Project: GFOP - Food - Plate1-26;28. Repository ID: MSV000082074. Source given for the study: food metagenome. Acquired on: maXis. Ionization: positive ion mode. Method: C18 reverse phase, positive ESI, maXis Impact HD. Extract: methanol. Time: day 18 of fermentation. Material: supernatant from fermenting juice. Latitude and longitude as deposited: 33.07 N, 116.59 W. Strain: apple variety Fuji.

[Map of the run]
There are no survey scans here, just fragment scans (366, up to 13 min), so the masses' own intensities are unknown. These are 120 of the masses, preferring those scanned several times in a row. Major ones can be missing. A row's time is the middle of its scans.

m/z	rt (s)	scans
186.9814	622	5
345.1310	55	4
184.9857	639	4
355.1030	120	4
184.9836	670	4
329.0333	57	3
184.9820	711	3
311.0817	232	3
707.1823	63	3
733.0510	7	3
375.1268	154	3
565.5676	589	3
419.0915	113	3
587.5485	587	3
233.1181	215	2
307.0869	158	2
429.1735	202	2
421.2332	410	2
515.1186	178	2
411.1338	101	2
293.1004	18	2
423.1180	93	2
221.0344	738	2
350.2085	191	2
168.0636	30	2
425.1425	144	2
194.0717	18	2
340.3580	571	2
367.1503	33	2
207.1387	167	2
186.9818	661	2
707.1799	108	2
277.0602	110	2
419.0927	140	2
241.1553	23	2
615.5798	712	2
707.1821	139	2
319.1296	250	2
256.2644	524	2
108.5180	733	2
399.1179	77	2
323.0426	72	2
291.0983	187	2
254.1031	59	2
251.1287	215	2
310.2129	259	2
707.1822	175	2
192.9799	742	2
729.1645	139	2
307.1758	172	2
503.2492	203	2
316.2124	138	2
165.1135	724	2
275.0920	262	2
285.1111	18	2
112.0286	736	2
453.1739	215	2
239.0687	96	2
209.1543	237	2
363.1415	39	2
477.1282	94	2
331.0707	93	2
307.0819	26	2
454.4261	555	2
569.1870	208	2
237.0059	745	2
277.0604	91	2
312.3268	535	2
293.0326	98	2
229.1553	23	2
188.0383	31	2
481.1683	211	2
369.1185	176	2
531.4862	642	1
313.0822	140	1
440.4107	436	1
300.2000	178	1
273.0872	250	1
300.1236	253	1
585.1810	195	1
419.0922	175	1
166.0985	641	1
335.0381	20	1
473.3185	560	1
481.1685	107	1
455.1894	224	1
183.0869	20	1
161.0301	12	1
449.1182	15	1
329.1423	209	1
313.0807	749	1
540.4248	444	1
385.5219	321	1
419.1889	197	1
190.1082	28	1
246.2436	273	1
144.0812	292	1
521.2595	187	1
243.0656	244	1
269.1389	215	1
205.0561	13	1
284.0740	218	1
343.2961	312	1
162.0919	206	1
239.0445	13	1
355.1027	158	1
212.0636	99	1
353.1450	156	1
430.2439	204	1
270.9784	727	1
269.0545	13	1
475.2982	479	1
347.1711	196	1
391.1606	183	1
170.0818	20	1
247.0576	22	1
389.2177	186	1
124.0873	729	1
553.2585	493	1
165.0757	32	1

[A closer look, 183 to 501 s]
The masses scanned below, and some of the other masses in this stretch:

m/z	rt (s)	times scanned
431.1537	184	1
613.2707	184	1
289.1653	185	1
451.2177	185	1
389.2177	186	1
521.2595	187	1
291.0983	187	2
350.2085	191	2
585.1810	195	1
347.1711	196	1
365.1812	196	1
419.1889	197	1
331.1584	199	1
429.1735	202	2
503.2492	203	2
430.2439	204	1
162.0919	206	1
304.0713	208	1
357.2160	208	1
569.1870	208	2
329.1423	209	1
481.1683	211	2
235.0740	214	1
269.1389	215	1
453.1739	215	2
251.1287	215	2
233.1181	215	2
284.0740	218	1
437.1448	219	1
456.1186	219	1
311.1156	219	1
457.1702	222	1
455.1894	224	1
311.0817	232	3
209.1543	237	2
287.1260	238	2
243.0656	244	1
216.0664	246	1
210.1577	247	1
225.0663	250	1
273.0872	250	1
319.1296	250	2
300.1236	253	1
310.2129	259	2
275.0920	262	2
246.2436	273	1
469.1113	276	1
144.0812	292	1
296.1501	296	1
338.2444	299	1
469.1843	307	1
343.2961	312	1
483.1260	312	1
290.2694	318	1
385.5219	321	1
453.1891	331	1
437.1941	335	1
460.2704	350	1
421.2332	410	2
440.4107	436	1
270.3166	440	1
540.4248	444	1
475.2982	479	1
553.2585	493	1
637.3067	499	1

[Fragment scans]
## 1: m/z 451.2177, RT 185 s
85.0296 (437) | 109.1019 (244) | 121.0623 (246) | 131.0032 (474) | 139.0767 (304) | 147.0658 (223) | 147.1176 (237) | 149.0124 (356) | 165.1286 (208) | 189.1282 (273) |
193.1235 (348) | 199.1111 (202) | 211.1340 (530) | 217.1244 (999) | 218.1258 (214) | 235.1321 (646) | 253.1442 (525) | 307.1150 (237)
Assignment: Ion formula C21H31N4O7+; adduct and structure open. This scan alone may not settle the call.

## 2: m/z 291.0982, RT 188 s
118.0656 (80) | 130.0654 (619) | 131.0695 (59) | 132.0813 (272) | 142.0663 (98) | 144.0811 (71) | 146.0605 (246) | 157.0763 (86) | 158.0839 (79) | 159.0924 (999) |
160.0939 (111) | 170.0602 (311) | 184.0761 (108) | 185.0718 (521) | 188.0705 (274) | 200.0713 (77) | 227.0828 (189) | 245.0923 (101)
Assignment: Tentatively Malonyltryptophan, O=C(O)CC(=O)NC(Cc1c[nH]c2ccccc12)C(=O)O (C14H14N2O5, [M+H]+). Confidence 0.66.
Candidates for C14H14N2O5 [M+H]+, with the chance of each:
  Malonyltryptophan, O=C(O)CC(=O)NC(Cc1c[nH]c2ccccc12)C(=O)O, p=66%
  other, p=34%
Assigned peaks:
  m/z 118.0656 C8H8N+ (loss of C6H7NO5)
  m/z 130.0654 C9H8N+ (loss of C5H7NO5)
  m/z 132.0813 C9H10N+ (loss of C5H5NO5)
  m/z 142.0663 C10H8N+ (loss of C4H7NO5)
  m/z 144.0811 C10H10N+ (loss of C4H5NO5)
  m/z 146.0605 C9H8NO+ (loss of C5H7NO4)
  m/z 157.0763 C10H9N2+ (loss of C4H6O5)
  m/z 159.0924 C10H11N2+ (loss of C4H4O5)
  m/z 170.0602 C11H8NO+ (loss of C3H7NO4)
  m/z 184.0761 C12H10NO+ (loss of C2H5NO4)
  m/z 185.0718 C11H9N2O+ (loss of C3H6O4)
  m/z 188.0705 C11H10NO2+ (loss of C3H5NO3)
  m/z 200.0713 C12H10NO2+ (loss of C2H5NO3)
  m/z 227.0828 C13H11N2O2+ (loss of CH2O2 + H2O)
  m/z 245.0923 C13H13N2O3+ (loss of CH2O2)

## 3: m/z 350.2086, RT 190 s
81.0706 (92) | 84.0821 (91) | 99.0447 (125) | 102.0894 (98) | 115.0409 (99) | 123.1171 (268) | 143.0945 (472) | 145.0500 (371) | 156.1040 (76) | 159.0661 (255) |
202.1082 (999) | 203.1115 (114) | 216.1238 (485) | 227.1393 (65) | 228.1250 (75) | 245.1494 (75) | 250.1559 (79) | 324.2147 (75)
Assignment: C18H28N3O4+; most likely C18H27N3O4 as [M+H]+. No structure assigned. This scan alone may not settle the call. Confidence 0.78.
Assigned peaks:
  m/z 81.0706 C6H9+
  m/z 99.0447 C5H7O2+
  m/z 123.1171 C9H15+
  m/z 145.0500 C6H9O4+
  m/z 159.0661 C7H11O4+ (loss of C11H17N3)
  m/z 202.1082 C9H16NO4+ (loss of C9H12N2)
  m/z 216.1238 C10H18NO4+ (loss of C8H10N2)
  m/z 227.1393 C11H19N2O3+ (loss of C7H9NO)
  m/z 245.1494 C11H21N2O4+ (loss of C7H7N)
  m/z 250.1559 C13H20N3O2+ (loss of C5H8O2)

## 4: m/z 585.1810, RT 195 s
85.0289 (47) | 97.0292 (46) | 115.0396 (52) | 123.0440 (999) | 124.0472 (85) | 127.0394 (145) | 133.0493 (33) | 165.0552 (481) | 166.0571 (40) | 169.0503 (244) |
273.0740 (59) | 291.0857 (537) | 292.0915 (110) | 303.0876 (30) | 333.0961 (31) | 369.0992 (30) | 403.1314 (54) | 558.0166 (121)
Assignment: Tentatively 3-hydroxyphloretin 2'-O-xylosylglucoside, O=C(CCc1ccc(O)c(O)c1)c1c(O)cc(O)cc1OC1OC(COC2OCC(O)C(O)C2O)C(O)C(O)C1O or a related isomer (C26H32O15, [M+H]+). Confidence 0.52. Class: Flavonoids.
Assigned peaks:
  m/z 85.0289 C4H5O2+
  m/z 97.0292 C5H5O2+
  m/z 115.0396 C5H7O3+
  m/z 123.0440 C7H7O2+
  m/z 127.0394 C6H7O3+
  m/z 165.0552 C9H9O3+
  m/z 169.0503 C8H9O4+
  m/z 291.0857 C15H15O6+

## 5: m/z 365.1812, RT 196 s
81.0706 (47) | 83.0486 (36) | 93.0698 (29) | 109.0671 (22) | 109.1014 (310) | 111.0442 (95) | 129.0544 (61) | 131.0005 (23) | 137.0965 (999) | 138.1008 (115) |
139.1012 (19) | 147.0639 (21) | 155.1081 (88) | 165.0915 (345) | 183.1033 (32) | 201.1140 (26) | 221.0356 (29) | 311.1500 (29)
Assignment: C16H29O9+; most likely C16H28O9 as [M+H]+. No structure assigned. Confidence 0.89.
Candidates for C16H28O9 [M+H]+, with the chance of each:
  CC(=CCCC(C)CC(=O)O)C(=O)OCC(O)C(O)C(O)C(O)CO (in silico), p=12%
  other, p=88%
Assigned peaks:
  m/z 81.0706 C6H9+
  m/z 109.1014 C8H13+
  m/z 111.0442 C6H7O2+
  m/z 129.0544 C6H9O3+
  m/z 137.0965 C9H13O+
  m/z 165.0915 C10H13O2+

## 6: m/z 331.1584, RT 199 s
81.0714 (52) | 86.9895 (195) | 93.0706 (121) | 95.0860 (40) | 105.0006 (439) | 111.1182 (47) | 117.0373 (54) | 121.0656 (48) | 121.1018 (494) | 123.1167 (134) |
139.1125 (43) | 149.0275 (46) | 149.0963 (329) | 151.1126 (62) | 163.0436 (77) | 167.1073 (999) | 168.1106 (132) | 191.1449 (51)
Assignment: By mass alone: 151.1126 C10H15O+, 123.1167 C9H15+, 121.1018 C9H13+, 93.0706 C7H9+. Formula candidates: C16H27O5S+, score 0.32.

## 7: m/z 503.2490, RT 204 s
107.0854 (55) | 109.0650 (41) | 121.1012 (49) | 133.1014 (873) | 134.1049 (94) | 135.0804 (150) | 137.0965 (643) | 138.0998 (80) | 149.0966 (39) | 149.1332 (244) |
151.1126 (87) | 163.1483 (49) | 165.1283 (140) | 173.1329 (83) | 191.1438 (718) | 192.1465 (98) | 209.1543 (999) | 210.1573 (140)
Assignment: Tentatively CC1=C(C=CC(C)OC2OC(COC3OCC(O)C(O)C3O)C(O)C(O)C2O)C(C)(C)CC(=O)C1 or a related isomer (C24H38O11, [M+H]+). Confidence 0.51. Class: Fatty Acyls.
Candidates for C24H38O11 [M+H]+, with the chance of each:
  CC1=C(C=CC(C)OC2OC(COC3OCC(O)C(O)C3O)C(O)C(O)C2O)C(C)(C)CC(=O)C1, p=25%
  CC1=CC(=O)CC(C)(C)C1C=CC(C)OC1OC(COC2OC(CO)C(O)C2O)C(O)C(O)C1O, p=7%
  CC1=C(C=CC(C)OC2OC(CO)C(O)C(O)C2OC2OCC(O)(CO)C2O)C(C)(C)CC(=O)C1, p=5%
  3-Oxo-alpha-ionol 9-[apiosyl-(1->6)-glucoside], CC1=CC(=O)CC(C)(C)C1C=CC(C)OC1OC(COC2OCC(O)(CO)C2O)C(O)C(O)C1O, p=3%
  other, p=60%
Assigned peaks:
  m/z 107.0854 C8H11+
  m/z 109.0650 C7H9O+
  m/z 121.1012 C9H13+
  m/z 133.1014 C10H13+
  m/z 135.0804 C9H11O+
  m/z 137.0965 C9H13O+
  m/z 149.1332 C11H17+
  m/z 151.1126 C10H15O+
  m/z 163.1483 C12H19+
  m/z 165.1283 C11H17O+
  m/z 173.1329 C13H17+
  m/z 191.1438 C13H19O+
  m/z 209.1543 C13H21O2+

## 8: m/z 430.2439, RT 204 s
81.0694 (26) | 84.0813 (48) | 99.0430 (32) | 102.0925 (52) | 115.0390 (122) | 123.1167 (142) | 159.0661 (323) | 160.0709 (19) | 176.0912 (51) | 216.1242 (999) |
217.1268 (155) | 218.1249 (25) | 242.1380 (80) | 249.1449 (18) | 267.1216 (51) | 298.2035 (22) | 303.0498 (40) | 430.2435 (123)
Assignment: Likely COC(=O)CCC(=O)OCCN1C(C)(C)CC(OC(=O)CCC(=O)OC)CC1(C)C (C21H35NO8, [M+H]+). Confidence 0.78.
Candidates for C21H35NO8 [M+H]+, with the chance of each:
  COC(=O)CCC(=O)OCCN1C(C)(C)CC(OC(=O)CCC(=O)OC)CC1(C)C, p=78%
  other, p=22%
Assigned peaks:
  m/z 84.0813 C5H10N+ tetrahydropyridinium (piperidine type)
  m/z 102.0925 C5H12NO+
  m/z 115.0390 C5H7O3+
  m/z 123.1167 C9H15+
  m/z 159.0661 C7H11O4+
  m/z 176.0912 C7H14NO4+
  m/z 216.1242 C10H18NO4+
  m/z 430.2435 C21H36NO8+ (precursor)

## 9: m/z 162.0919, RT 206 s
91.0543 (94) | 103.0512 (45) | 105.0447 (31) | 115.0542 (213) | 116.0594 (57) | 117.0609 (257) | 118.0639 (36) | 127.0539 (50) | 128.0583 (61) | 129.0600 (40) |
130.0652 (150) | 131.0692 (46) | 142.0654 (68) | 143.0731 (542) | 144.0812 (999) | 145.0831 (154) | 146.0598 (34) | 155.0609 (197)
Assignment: Likely Indole-3-ethanol, OCCc1c[nH]c2ccccc12 (C10H11NO, [M+H]+). Confidence 0.75.
Candidates for C10H11NO [M+H]+, with the chance of each:
  Indole-3-ethanol, OCCc1c[nH]c2ccccc12, p=75%
  other, p=25%
Assigned peaks:
  m/z 91.0543 C7H7+ (loss of C3H5NO)
  m/z 115.0542 C9H7+ (loss of CH5NO)
  m/z 127.0539 C10H7+ (loss of H2O + NH3)
  m/z 130.0652 C9H8N+ indolylmethyl (quinolinium)
  m/z 143.0731 C10H9N+•
  m/z 144.0812 C10H10N+ (loss of H2O)

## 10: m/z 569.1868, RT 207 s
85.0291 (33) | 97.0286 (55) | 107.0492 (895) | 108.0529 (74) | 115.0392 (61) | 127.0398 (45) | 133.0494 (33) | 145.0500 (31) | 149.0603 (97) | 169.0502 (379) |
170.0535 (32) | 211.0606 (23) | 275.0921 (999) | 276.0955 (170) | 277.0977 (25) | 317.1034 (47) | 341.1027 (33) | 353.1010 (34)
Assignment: C26H33O14+; most likely C26H32O14 as [M+H]+. No structure assigned. Confidence 1.00. Class: Flavonoids.
Assigned peaks:
  m/z 97.0286 C5H5O2+
  m/z 107.0492 C7H7O+
  m/z 115.0392 C5H7O3+
  m/z 127.0398 C6H7O3+
  m/z 149.0603 C9H9O2+
  m/z 169.0502 C8H9O4+
  m/z 275.0921 C15H15O5+
  m/z 317.1034 C17H17O6+

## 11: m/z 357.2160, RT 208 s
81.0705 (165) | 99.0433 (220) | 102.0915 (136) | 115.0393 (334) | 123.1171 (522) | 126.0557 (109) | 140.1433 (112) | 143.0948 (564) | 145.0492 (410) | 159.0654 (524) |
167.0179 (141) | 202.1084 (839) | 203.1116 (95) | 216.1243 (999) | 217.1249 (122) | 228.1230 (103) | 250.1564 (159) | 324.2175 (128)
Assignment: Reads as magnesium adduct ion (MgC17H34N2O2Cl+). Confidence 0.51.

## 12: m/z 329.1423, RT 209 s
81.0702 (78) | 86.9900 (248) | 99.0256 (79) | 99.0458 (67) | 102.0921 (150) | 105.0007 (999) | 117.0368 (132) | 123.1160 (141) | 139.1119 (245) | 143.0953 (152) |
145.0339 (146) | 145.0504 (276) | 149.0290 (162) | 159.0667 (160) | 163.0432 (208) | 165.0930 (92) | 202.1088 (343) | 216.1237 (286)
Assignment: By mass alone: 102.0921 C5H12NO+, 81.0702 C6H9+.

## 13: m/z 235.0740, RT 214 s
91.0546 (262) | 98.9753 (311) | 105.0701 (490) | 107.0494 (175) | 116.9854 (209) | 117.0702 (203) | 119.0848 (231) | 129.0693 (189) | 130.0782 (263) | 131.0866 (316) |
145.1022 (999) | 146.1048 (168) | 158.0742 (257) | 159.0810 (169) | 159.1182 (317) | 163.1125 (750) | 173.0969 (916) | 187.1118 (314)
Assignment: By mass alone: 131.0866 C10H11+, 117.0702 C9H9+, 107.0494 C7H7O+, 105.0701 C8H9+, 91.0546 C7H7+. Often a marker: 91.0546 (benzyl or tropylium); isomers are possible.

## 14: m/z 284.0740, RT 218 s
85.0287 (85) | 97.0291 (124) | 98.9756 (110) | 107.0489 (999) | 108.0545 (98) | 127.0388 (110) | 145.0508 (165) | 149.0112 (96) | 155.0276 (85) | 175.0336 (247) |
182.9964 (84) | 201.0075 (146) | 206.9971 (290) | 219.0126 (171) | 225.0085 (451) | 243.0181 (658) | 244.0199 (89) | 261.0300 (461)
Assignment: Reads as metal adduct ion. Confidence 0.55.

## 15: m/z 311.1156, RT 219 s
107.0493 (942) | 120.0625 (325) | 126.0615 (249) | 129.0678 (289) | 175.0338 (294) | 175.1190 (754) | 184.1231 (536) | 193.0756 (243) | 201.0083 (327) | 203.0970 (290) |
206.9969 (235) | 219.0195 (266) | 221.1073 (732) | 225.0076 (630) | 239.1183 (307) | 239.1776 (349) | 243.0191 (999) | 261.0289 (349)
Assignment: Unknown.

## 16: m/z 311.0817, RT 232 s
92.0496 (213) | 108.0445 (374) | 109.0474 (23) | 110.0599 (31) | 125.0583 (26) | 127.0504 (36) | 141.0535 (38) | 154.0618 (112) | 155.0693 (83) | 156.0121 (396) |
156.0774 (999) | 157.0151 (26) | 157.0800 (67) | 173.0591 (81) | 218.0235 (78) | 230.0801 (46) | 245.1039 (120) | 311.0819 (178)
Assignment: Likely Sulfadimethoxine, COc1cc(NS(=O)(=O)c2ccc(N)cc2)nc(OC)n1 (C12H14N4O4S, [M+H]+). Confidence 0.79.
Candidates for C12H14N4O4S [M+H]+, with the chance of each:
  Sulfadimethoxine, COc1cc(NS(=O)(=O)c2ccc(N)cc2)nc(OC)n1, p=79%
  sulphamoprine, COc1cc(OC)nc(NS(=O)(=O)c2ccc(N)cc2)n1, p=9%
  Sulfadoxine, COc1ncnc(NS(=O)(=O)c2ccc(N)cc2)c1OC, p=5%
  other, p=7%
Assigned peaks:
  m/z 92.0496 C6H6N+
  m/z 108.0445 C6H6NO+
  m/z 154.0618 C6H8N3O2+ (loss of C6H7NO2S)
  m/z 156.0121 C6H6NO2S+ (loss of C6H9N3O2)
  m/z 156.0774 C6H10N3O2+ (loss of C6H5NO2S)
  m/z 218.0235 C6H8N3O4S+ (loss of C6H7N)
  m/z 245.1039 C12H13N4O2+ (loss of H2O2S)
  m/z 311.0819 C12H15N4O4S+ (precursor)

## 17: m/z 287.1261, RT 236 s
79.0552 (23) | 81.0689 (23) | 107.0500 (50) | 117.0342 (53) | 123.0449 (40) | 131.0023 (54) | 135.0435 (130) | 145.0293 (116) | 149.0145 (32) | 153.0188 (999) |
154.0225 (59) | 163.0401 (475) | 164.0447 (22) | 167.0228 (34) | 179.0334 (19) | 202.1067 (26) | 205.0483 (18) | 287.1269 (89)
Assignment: Reads as calcium adduct ion (CaC9H24N2O4Na+). Confidence 0.50.

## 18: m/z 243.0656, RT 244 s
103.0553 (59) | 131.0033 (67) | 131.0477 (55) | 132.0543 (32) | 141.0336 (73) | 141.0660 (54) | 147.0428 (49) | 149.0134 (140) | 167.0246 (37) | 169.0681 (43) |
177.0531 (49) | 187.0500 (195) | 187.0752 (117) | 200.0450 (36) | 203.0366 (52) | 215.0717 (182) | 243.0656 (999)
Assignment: Neutral losses: CO to 215.0717. By mass alone: 141.0660 C6H9N2O2+.

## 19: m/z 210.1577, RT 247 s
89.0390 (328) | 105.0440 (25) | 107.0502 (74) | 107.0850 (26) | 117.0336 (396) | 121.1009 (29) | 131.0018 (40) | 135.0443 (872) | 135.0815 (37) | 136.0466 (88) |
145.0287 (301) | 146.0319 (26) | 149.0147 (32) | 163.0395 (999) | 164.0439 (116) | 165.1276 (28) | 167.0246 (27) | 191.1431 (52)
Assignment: Ion formula C13H21O2+; adduct and structure open. What was isolated is the M+1 isotope of that ion.

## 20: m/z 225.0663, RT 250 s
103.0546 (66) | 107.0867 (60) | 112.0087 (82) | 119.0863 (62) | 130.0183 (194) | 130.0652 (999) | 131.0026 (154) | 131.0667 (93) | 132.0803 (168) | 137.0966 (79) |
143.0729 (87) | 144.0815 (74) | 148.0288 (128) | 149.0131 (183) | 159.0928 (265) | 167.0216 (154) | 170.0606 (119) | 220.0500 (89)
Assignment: By mass alone: 137.0966 C9H13O+, 130.0652 C9H8N+, 103.0546 C8H7+. Often a marker: 130.0652 (indole methylene); isomers are possible. Formula candidates: C13H9N2O2+, score 0.17.

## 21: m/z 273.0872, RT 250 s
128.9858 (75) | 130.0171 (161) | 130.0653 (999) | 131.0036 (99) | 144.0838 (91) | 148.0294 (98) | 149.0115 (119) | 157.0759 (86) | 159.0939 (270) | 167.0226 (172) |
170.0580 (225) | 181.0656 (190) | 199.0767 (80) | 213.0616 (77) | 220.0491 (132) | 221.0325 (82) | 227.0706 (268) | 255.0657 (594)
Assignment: By mass alone: 157.0759 C10H9N2+, 130.0653 C9H8N+. Often a marker: 130.0653 (indole methylene); isomers are possible.

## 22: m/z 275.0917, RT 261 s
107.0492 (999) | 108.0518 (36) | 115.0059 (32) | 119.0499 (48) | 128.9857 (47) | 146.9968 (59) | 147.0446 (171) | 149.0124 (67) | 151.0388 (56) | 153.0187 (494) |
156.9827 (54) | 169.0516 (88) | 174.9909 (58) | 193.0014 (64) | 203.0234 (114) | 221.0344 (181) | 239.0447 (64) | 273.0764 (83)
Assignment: Likely phloretin, O=C(CCc1ccc(O)cc1)c1c(O)cc(O)cc1O (C15H14O5, [M+H]+). This scan alone may not settle the call. Confidence 0.87.
Candidates for C15H14O5 [M+H]+, with the chance of each:
  phloretin, O=C(CCc1ccc(O)cc1)c1c(O)cc(O)cc1O, p=87%
  other, p=13%
Assigned peaks:
  m/z 107.0492 C7H7O+ hydroxybenzyl
  m/z 119.0499 C8H7O+ (loss of C7H8O4)
  m/z 147.0446 C9H7O2+ (loss of C6H8O3)
  m/z 151.0388 C8H7O3+ (loss of C7H8O2)
  m/z 153.0187 C7H5O4+ (loss of C8H10O)

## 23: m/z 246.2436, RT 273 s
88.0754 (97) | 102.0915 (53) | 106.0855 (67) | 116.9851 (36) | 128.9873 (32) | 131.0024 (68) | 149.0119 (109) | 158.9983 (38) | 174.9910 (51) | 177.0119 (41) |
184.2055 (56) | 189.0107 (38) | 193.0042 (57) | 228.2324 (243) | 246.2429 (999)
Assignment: Ion formula C14H32NO2+; adduct and structure open. This scan alone may not settle the call.

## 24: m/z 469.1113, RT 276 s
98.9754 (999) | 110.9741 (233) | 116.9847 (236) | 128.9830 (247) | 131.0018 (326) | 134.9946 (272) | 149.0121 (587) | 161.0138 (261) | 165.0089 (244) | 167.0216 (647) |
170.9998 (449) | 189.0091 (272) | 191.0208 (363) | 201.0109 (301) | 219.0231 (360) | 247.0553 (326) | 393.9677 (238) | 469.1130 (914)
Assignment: Ion formula C22H22NaO10+; adduct and structure open. This ion alone may not settle the call. Some main peaks are unassigned, so the spectrum may be mixed.

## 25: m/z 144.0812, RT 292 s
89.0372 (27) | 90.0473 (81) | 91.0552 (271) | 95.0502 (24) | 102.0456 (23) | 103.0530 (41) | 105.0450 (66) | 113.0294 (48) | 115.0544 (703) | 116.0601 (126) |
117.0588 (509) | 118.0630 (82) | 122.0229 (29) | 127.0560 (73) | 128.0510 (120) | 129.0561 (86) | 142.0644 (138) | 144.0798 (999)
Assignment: Ion formula C10H10N+; adduct and structure open. This scan alone may not settle the call.

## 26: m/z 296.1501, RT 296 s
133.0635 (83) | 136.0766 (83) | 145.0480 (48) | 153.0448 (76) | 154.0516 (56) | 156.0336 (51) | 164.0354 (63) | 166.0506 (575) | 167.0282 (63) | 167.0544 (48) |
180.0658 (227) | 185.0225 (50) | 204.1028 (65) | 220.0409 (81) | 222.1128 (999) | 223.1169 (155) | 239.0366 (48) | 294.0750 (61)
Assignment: Formula candidates: C15H22NO5+, score 0.70. Assuming C15H22NO5+: fragments: 222.1128 C12H16NO3+, 204.1028 C12H14NO2+, 180.0658 C9H10NO3+, 166.0506 C8H8NO3+, 164.0354 C8H6NO3+, 136.0766 C8H10NO+.

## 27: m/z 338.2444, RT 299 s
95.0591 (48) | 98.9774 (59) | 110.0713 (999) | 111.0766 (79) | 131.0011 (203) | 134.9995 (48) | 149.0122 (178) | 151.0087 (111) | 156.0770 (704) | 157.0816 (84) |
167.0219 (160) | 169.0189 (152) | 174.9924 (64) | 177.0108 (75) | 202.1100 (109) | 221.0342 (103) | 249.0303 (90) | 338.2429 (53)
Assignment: Tentatively 2-(dodecanoylamino)-3-(1H-imidazol-5-yl)propanoic acid, CCCCCCCCCCCC(=O)NC(Cc1cnc[nH]1)C(=O)O or a related isomer (C18H31N3O3, [M+H]+). Confidence 0.56.
Assigned peaks:
  m/z 110.0713 C5H8N3+
  m/z 156.0770 C6H10N3O2+ (loss of C12H22O)
  m/z 338.2429 C18H32N3O3+ (precursor)

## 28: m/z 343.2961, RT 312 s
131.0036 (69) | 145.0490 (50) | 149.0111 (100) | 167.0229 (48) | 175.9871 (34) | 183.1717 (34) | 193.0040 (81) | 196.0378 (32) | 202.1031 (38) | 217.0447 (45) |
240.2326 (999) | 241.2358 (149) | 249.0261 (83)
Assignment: Ion formula C19H39N2O3+; adduct and structure open. This scan alone may not settle the call. Confidence 0.98.
Assigned peaks:
  m/z 240.2326 C15H30NO+ (loss of C4H9NO2)

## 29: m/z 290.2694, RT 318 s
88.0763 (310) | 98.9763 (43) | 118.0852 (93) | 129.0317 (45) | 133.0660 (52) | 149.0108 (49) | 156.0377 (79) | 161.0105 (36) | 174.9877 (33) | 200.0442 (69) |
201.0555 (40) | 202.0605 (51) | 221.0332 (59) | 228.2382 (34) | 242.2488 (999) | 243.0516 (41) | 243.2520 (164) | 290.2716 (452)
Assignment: Best ion formula, uncertain: C16H36NO3+. This scan alone may not settle the call. Confidence 0.71.
Assigned peaks:
  m/z 88.0763 C4H10NO+
  m/z 242.2488 C15H32NO+ (loss of CH4O2)
  m/z 290.2716 C16H36NO3+ (precursor)

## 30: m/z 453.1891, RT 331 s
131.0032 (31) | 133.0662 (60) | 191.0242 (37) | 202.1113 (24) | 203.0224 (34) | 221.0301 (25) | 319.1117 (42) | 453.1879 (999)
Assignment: Best ion formula, uncertain: C24H30NaO7+. This scan alone may not settle the call.

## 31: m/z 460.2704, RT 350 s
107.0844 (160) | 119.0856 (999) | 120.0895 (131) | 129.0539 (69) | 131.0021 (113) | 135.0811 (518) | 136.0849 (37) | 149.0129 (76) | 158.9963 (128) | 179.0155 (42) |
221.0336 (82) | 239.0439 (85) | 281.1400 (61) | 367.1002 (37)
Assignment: By mass alone: 135.0811 C9H11O+, 119.0856 C9H11+.

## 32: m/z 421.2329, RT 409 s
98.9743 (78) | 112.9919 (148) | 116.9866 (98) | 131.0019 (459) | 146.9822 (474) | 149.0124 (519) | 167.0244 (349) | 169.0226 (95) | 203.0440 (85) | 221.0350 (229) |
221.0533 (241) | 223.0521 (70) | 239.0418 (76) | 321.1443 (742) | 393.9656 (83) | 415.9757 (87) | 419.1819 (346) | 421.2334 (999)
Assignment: Likely Tri(butoxyethyl)phosphate, CCCCOCCOP(=O)(OCCOCCCC)OCCOCCCC (C18H39O7P, [M+Na]+). Confidence 0.87.
Candidates for C18H39O7P [M+Na]+, with the chance of each:
  Tri(butoxyethyl)phosphate, CCCCOCCOP(=O)(OCCOCCCC)OCCOCCCC, p=87%
  other, p=13%
Assigned peaks:
  m/z 146.9822 C2H5NaO4P+
  m/z 203.0440 C6H13NaO4P+
  m/z 321.1443 C12H27NaO6P+ (loss of C6H12O)
  m/z 421.2334 C18H39NaO7P+ (precursor)

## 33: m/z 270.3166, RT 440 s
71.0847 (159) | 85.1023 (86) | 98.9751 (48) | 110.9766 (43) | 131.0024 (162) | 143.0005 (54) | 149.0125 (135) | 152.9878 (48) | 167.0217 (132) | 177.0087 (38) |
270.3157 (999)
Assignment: Ion formula C18H40N+; adduct and structure open. This scan alone may not settle the call.

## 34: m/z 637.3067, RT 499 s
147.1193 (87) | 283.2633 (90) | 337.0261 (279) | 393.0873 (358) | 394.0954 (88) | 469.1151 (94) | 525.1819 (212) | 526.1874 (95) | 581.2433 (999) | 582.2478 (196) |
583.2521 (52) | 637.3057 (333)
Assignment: Best ion formula, uncertain: C33H51O8P2+. Confidence 0.58.
Candidates for C33H50O8P2 [M+H]+, with the chance of each:
  CC(C)(C)c1ccc(OP2(=O)OCC3(CO2)COP(=O)(Oc2ccc(C(C)(C)C)cc2C(C)(C)C)OC3)c(C(C)(C)C)c1, p=47%
  other, p=53%
Assigned peaks:
  m/z 283.2633 C18H35O2+
  m/z 393.0873 C15H23O8P2+
  m/z 525.1819 C25H35O8P2+ (loss of C8H16)
  m/z 581.2433 C29H43O8P2+ (loss of C4H8)
  m/z 637.3057 C33H51O8P2+ (precursor)

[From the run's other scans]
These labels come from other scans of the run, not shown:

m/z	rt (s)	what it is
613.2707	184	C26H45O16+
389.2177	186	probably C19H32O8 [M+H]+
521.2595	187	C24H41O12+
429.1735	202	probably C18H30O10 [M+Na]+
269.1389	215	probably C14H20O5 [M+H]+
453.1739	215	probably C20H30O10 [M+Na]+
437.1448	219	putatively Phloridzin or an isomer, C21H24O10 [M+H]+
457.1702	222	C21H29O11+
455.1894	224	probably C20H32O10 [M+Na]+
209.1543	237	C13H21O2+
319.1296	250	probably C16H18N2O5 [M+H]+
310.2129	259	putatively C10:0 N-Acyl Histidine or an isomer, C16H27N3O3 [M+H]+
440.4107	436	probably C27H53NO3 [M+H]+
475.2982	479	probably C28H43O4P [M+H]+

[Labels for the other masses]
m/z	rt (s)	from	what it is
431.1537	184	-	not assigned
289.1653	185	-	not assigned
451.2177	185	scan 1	probably C21H31N4O7+
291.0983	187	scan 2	tentatively Malonyltryptophan, C14H14N2O5 [M+H]+
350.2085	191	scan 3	probably C18H27N3O4 [M+H]+
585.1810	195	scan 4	tentatively 3-hydroxyphloretin 2'-O-xylosylglucoside or an isomer, C26H32O15 [M+H]+
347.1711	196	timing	probably [M+H-H2O]+ of the molecule that gives 365.1812 (C16H28O9)
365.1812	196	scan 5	probably C16H28O9 [M+H]+
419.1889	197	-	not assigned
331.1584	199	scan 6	not assigned
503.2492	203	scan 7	tentatively CC1=C(C=CC(C)OC2OC(COC3OCC(O)C(O)C3O)C(O)C(O)C2O)C(C)(C)CC(=O)C1 or an isomer, C24H38O11 [M+H]+
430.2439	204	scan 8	likely COC(=O)CCC(=O)OCCN1C(C)(C)CC(OC(=O)CCC(=O)OC)CC1(C)C, C21H35NO8 [M+H]+, usually a lab contaminant
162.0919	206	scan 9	likely Indole-3-ethanol, C10H11NO [M+H]+
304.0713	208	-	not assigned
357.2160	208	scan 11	probably a magnesium adduct ion
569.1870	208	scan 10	probably C26H32O14 [M+H]+
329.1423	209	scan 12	not assigned
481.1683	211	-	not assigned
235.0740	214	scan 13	not assigned
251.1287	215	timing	probably [M+H-H2O]+ of the molecule that gives 269.1389 (C14H20O5)
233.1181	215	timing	probably [M+H-2H2O]+ of the molecule that gives 269.1389 (C14H20O5)
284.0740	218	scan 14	probably a metal adduct ion
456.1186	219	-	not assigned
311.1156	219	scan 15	not assigned
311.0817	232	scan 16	likely Sulfadimethoxine, C12H14N4O4S [M+H]+, often an added standard
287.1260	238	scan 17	probably a calcium adduct ion
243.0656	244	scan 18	not assigned
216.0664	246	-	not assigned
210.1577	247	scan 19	perhaps an isotope peak of C13H21O2+
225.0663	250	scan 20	not assigned
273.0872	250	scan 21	not assigned
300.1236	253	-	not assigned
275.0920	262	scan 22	likely phloretin, C15H14O5 [M+H]+
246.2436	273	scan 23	probably C14H32NO2+
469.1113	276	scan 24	probably C22H22NaO10+ (the spectrum may be mixed)
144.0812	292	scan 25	probably C10H10N+
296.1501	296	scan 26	not assigned
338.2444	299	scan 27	tentatively 2-(dodecanoylamino)-3-(1H-imidazol-5-yl)propanoic acid or an isomer, C18H31N3O3 [M+H]+
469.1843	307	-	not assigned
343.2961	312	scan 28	probably C19H39N2O3+
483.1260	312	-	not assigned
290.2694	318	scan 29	tentatively C16H36NO3+
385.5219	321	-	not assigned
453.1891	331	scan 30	tentatively C24H30NaO7+
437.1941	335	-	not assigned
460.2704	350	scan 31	not assigned
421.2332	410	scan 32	likely Tri(butoxyethyl)phosphate, C18H39O7P [M+Na]+, usually a lab contaminant
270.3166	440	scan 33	probably C18H40N+
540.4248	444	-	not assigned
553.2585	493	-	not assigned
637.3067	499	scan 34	tentatively C33H51O8P2+

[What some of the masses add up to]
- At 196 s, 2 masses probably come from one molecule, C16H28O9: 365.1812 [M+H]+ and 347.1711 [M+H-H2O]+.
- At 215 s, 3 masses probably come from one molecule, C14H20O5: 269.1389 [M+H]+, 251.1287 [M+H-H2O]+ and 233.1181 [M+H-2H2O]+.